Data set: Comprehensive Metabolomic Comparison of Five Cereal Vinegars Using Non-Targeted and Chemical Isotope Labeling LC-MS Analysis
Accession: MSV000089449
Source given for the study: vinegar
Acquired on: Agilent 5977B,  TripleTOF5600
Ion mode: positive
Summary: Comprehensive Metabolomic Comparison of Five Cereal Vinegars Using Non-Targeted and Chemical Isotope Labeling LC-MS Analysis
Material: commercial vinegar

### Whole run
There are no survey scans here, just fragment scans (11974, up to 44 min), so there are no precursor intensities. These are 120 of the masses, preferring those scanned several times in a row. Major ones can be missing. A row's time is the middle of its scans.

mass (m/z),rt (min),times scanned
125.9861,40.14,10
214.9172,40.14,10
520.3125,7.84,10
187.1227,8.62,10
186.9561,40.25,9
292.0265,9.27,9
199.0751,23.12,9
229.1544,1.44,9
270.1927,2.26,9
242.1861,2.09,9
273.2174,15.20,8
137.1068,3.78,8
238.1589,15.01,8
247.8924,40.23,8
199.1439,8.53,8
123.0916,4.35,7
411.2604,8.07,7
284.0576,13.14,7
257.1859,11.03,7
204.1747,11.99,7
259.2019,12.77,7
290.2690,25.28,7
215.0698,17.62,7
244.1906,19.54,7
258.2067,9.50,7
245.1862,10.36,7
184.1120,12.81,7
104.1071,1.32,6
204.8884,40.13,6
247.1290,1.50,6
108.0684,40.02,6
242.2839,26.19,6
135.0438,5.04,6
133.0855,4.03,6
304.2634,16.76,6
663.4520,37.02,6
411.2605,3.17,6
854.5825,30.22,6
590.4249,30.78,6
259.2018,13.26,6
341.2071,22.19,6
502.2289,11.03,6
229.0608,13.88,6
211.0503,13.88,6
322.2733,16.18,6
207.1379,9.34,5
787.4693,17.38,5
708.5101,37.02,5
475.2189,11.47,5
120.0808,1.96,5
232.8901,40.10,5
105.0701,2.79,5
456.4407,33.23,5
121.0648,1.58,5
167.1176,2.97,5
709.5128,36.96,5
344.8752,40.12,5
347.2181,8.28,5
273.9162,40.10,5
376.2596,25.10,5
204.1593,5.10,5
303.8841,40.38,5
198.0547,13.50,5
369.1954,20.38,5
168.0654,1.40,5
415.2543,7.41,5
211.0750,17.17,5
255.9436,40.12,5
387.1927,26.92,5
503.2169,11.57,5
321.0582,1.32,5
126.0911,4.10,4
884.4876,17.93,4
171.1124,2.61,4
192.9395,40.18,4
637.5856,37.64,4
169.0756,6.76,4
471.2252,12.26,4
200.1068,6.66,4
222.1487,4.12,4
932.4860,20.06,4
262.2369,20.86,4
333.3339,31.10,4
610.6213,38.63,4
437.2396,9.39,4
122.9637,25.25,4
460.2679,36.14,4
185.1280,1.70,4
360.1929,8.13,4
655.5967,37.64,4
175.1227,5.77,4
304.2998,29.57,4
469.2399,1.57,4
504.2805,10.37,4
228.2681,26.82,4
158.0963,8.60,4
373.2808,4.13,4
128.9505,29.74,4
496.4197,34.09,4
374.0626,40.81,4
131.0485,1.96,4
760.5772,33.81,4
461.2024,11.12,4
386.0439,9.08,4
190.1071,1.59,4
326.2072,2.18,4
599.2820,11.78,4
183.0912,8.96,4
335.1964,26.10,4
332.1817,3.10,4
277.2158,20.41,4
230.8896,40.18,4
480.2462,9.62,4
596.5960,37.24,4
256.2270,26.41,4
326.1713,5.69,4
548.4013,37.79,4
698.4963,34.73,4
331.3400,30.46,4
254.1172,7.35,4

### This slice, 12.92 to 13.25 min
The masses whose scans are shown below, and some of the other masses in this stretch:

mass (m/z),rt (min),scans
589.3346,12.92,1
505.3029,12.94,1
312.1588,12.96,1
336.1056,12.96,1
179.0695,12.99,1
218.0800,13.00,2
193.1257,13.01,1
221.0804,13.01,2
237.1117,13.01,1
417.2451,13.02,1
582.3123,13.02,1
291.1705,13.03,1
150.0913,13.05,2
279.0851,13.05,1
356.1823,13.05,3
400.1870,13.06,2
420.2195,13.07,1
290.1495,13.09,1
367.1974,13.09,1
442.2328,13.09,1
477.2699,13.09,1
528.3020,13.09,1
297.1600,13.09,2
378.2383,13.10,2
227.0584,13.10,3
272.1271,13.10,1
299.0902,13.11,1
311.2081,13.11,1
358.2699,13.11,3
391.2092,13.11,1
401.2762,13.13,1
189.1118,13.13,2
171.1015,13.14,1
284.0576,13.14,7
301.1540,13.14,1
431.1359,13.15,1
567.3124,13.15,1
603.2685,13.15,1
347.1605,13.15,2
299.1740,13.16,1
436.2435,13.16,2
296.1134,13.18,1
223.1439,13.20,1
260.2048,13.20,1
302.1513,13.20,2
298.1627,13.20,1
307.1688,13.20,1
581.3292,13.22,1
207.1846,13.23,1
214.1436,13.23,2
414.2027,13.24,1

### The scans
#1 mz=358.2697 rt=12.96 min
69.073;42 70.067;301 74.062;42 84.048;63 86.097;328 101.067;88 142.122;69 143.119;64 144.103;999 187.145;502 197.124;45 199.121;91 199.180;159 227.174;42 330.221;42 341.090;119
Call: Tentative composition C18H36N3O4+.
Peak assignments:
199.180: C11H23N2O+
187.145: C9H19N2O2+
144.103: C7H14NO2+
143.119: C7H15N2O+
142.122: C8H16NO+
86.097: C5H12N+

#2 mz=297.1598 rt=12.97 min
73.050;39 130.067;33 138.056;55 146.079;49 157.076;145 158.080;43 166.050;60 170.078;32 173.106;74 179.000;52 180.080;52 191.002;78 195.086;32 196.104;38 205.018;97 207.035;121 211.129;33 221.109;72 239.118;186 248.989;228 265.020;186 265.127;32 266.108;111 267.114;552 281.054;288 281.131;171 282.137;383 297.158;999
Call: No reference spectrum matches. No confident formula. By mass alone: 157.076 C10H9N2+, 138.056 C7H8NO2+.

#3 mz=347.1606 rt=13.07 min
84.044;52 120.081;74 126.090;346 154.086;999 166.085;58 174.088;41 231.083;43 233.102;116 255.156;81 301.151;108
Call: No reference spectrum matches. No confident formula. By mass alone: 120.081 C8H10N+, 84.044 C4H6NO+.

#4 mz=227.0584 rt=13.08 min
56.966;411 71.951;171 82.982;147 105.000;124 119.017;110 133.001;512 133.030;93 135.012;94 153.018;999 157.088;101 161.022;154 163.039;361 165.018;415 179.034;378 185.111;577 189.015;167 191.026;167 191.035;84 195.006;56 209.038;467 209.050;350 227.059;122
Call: Reads as metal adduct ion.

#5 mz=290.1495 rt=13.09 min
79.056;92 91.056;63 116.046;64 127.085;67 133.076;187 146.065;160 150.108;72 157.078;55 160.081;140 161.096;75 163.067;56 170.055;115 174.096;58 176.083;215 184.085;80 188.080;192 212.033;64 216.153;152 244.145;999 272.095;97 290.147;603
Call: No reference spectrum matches. Tentative formulas, best first: C15H20N3O3+ 0.49. Mass differences fit CH2O2 to 244.145. By mass alone: 133.076 C8H9N2+.

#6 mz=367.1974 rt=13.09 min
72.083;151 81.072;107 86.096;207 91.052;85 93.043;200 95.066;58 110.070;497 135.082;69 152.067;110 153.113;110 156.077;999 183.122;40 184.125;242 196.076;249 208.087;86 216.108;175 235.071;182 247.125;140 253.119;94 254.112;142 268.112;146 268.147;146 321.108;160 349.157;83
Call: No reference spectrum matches. No confident formula. By mass alone: 153.113 C7H13N4+, 86.096 C5H12N+. Often a marker: 86.096 (leucine or isoleucine immonium); isomers are possible.

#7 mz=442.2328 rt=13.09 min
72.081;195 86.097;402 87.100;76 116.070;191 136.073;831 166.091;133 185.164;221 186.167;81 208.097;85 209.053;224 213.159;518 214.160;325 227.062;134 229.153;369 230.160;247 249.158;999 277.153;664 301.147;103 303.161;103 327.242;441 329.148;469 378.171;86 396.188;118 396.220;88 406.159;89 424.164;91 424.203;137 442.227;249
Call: Tentative composition C24H32N3O5+.
Structure candidates for C24H31N3O5 [M+H]+, most likely first:
Phebestin, CC(C)C(NC(=O)C(O)C(N)Cc1ccccc1)C(=O)NC(Cc1ccccc1)C(=O)O, p=10%
Leu-Tyr-Phe, CC(C)CC(N)C(=O)NC(Cc1ccc(O)cc1)C(=O)NC(Cc1ccccc1)C(=O)O, p=8%
Ile-Tyr-Phe, CCC(C)C(N)C(=O)NC(Cc1ccc(O)cc1)C(=O)NC(Cc1ccccc1)C(=O)O, p=7%
other, p=75%
Peak assignments:
424.203: C24H28N2O5+•
378.171: C23H24NO4+
327.242: C21H31N2O+
303.161: C18H23O4+
301.147: C21H19NO+•
277.153: C15H21N2O3+
214.160: C15H20N+
213.159: C11H21N2O2+
208.097: C11H14NO3+
185.164: C10H21N2O+
116.070: C5H10NO2+
86.097: C5H12N+
72.081: C4H10N+

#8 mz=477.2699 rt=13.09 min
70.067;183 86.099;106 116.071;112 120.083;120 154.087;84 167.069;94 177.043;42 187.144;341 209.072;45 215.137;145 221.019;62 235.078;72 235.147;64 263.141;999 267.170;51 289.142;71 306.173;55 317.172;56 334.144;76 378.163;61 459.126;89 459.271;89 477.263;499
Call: Tentative composition C24H37N4O6+.
Peak assignments:
334.144: C21H20NO3+
317.172: C14H25N2O6+
289.142: C12H21N2O6+
267.170: C14H23N2O3+
263.141: C14H19N2O3+
221.019: C9H5N2O5+
209.072: C13H9N2O+
187.144: C9H19N2O2+
154.087: C8H12NO2+
116.071: C5H10NO2+

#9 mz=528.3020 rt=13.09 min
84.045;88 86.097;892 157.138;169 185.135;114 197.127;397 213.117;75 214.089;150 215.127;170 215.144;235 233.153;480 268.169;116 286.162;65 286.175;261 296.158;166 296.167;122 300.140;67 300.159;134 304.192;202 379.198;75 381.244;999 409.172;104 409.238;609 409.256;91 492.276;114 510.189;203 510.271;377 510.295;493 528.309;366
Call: Tentative composition C24H42N5O8+.
Peak assignments:
528.309: precursor
510.295: C24H40N5O7+ loss of H2O
510.271: C24H38N4O8+•
409.256: C18H37N2O8+
409.172: C20H27NO8+•
381.244: C23H31N3O2+•
379.198: C18H27N4O5+
304.192: C18H26NO3+
300.159: C15H24O6+•
300.140: C9H22N3O8+
286.175: C13H24N3O4+
286.162: C9H24N3O7+
268.169: C18H22NO+
215.144: C15H19O+
86.097: C5H12N+
84.045: C4H6NO+

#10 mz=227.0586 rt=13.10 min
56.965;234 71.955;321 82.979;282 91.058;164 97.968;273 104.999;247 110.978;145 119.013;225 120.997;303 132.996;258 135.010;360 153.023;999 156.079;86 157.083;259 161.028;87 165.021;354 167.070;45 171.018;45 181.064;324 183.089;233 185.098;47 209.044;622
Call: Probably not a sample metabolite as such: calcium adduct ion, CaC9H15O4+. This scan alone may not settle the call.

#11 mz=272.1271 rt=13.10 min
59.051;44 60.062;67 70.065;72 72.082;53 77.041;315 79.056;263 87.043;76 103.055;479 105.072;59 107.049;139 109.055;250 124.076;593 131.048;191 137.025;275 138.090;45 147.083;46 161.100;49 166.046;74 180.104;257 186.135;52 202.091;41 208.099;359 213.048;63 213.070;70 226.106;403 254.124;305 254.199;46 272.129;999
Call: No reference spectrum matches. No confident formula. By mass alone: 124.076 C7H10NO+, 103.055 C8H7+, 87.043 C4H7O2+, 70.065 C4H8N+.

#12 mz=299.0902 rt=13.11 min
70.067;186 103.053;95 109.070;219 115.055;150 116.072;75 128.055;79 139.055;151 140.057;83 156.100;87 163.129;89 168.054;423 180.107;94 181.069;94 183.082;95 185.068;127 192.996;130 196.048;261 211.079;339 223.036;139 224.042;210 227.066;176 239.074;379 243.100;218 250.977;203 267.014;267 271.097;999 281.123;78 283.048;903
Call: Tentative composition C17H15O5+. Much of the strong signal is not assigned to this ion.

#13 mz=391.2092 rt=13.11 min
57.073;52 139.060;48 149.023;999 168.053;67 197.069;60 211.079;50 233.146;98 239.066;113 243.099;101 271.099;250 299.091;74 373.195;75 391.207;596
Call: C20H32NaO6+; most likely C20H32O6 as [M+Na]+. No structure assigned.
Structure candidates for C20H32O6 [M+Na]+, most likely first:
Rhomotoxin, CC1(O)CC23CC(O)C4(O)C(C5OC5C4(C)C)C(C)(O)C2CCC1C3O, p=13%
other, p=87%
Peak assignments:
391.207: precursor
243.099: C13H16NaO3+
149.023: C8H5O3+
139.060: C4H11O5+

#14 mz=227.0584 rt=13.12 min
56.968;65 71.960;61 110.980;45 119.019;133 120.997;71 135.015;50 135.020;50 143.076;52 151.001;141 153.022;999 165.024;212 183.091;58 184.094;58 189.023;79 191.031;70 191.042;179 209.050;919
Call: Probably not a sample metabolite as such: calcium adduct ion, CaC9H15O4+.

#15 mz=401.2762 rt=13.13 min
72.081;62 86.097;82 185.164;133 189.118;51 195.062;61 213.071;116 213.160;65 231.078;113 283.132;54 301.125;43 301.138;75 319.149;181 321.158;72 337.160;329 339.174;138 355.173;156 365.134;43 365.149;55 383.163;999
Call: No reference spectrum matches. No confident formula. By mass alone: 86.097 C5H12N+, 72.081 C4H10N+.

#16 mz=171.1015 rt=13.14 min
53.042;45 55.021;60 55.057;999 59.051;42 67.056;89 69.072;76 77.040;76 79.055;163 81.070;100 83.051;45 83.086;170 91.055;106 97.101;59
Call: Formula only (level 4): ion C9H15O3+; adduct uncertain.
Peak assignments:
97.101: C7H13+ loss of C2H2O3
91.055: C7H7+
83.086: C6H11+ loss of C3H4O3
81.070: C6H9+ loss of C3H6O3
79.055: C6H7+ loss of C3H8O3
77.040: C6H5+

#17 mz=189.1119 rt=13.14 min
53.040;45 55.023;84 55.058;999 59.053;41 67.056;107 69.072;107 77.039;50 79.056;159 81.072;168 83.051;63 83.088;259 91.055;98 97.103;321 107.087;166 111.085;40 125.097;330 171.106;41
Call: Neutral formula C9H16O4 ([M+H]+); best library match Azelaic acid, SMILES O=C(O)CCCCCCCC(=O)O. Lipid shorthand: FA 9:1;O2. Stereochemistry is not determined. Belongs to Fatty Acyls.
Peak assignments:
125.097: C8H13O+ loss of CH2O2 + H2O
91.055: C7H7+

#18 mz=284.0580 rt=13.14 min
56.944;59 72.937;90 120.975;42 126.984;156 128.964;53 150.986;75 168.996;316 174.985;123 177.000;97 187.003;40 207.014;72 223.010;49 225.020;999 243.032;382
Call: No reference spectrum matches. Tentative formulas, best first: C12H14NO5S+ 0.45.

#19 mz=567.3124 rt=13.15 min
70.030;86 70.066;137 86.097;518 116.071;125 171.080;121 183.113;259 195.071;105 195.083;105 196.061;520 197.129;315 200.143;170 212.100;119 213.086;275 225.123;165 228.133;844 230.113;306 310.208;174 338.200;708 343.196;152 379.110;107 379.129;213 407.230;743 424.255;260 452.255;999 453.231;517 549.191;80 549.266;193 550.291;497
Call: C26H43N6O8+; most likely C26H42N6O8 as [M+H]+. No structure assigned. Class: Polypeptides.
Peak assignments:
550.291: C26H40N5O8+ loss of NH3
424.255: C20H34N5O5+
407.230: C20H31N4O5+
379.129: C18H21NO8+•
338.200: C21H26N2O2+•
310.208: C11H28N5O5+
230.113: C9H16N3O4+
228.133: C8H16N6O2+•
225.123: C11H17N2O3+
200.143: C14H18N+
197.129: C10H17N2O2+
183.113: C9H15N2O2+
116.071: C5H10NO2+
86.097: C5H12N+
70.066: C4H8N+

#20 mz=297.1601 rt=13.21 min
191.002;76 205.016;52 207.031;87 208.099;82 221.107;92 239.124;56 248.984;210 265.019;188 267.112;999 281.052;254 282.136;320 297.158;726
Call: C18H21N2O2+; most likely C18H20N2O2 as [M+H]+. No structure assigned.
Peak assignments:
297.158: precursor
282.136: C17H18N2O2+•
267.112: C16H15N2O2+ loss of C2H6
221.107: C15H13N2+ loss of C3H8O2

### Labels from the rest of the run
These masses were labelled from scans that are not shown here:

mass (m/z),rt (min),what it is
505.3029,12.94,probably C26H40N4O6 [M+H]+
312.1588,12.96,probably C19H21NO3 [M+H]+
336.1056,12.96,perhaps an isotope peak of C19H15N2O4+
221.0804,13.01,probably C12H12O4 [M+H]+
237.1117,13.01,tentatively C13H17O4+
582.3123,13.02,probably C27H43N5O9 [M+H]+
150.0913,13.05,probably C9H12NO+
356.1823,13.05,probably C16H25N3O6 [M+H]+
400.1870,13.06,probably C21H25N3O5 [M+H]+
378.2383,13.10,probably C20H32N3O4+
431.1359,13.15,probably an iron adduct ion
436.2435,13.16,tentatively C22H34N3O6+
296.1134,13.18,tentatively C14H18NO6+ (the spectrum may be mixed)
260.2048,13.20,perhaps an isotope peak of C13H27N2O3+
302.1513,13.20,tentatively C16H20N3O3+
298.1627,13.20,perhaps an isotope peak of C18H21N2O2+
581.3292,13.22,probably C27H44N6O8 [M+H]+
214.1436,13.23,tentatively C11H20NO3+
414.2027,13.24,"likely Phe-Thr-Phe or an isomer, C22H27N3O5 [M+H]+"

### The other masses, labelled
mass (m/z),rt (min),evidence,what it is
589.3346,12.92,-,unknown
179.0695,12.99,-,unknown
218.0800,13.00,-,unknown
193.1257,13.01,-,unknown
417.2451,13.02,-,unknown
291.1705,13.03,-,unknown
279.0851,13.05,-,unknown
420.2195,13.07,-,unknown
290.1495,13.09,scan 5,unknown
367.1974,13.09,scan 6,unknown
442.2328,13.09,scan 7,tentatively C24H32N3O5+
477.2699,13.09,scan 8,tentatively C24H37N4O6+
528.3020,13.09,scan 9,tentatively C24H42N5O8+
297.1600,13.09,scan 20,probably C18H20N2O2 [M+H]+
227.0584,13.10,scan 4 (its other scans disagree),probably a metal adduct ion
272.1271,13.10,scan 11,unknown
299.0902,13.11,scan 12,tentatively C17H15O5+ (the spectrum may be mixed)
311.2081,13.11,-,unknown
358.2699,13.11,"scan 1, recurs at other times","tentatively C18H36N3O4+ (perhaps background, or a peak's tail)"
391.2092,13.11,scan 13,probably C20H32O6 [M+Na]+
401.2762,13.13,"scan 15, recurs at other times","unknown (perhaps background, or a peak's tail)"
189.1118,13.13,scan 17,"putatively Azelaic acid, C9H16O4 [M+H]+"
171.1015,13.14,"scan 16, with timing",probably [M+H-H2O]+ of the molecule that gives 189.1118 (putatively Azelaic acid)
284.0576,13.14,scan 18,unknown
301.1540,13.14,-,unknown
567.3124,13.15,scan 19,probably C26H42N6O8 [M+H]+
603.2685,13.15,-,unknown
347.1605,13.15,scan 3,unknown
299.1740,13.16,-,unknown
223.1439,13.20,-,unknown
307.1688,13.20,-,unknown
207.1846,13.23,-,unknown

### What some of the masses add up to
- At 13.13 min, 2 masses probably come from one molecule, putatively Azelaic acid (C9H16O4): 189.1118 [M+H]+ and 171.1015 [M+H-H2O]+.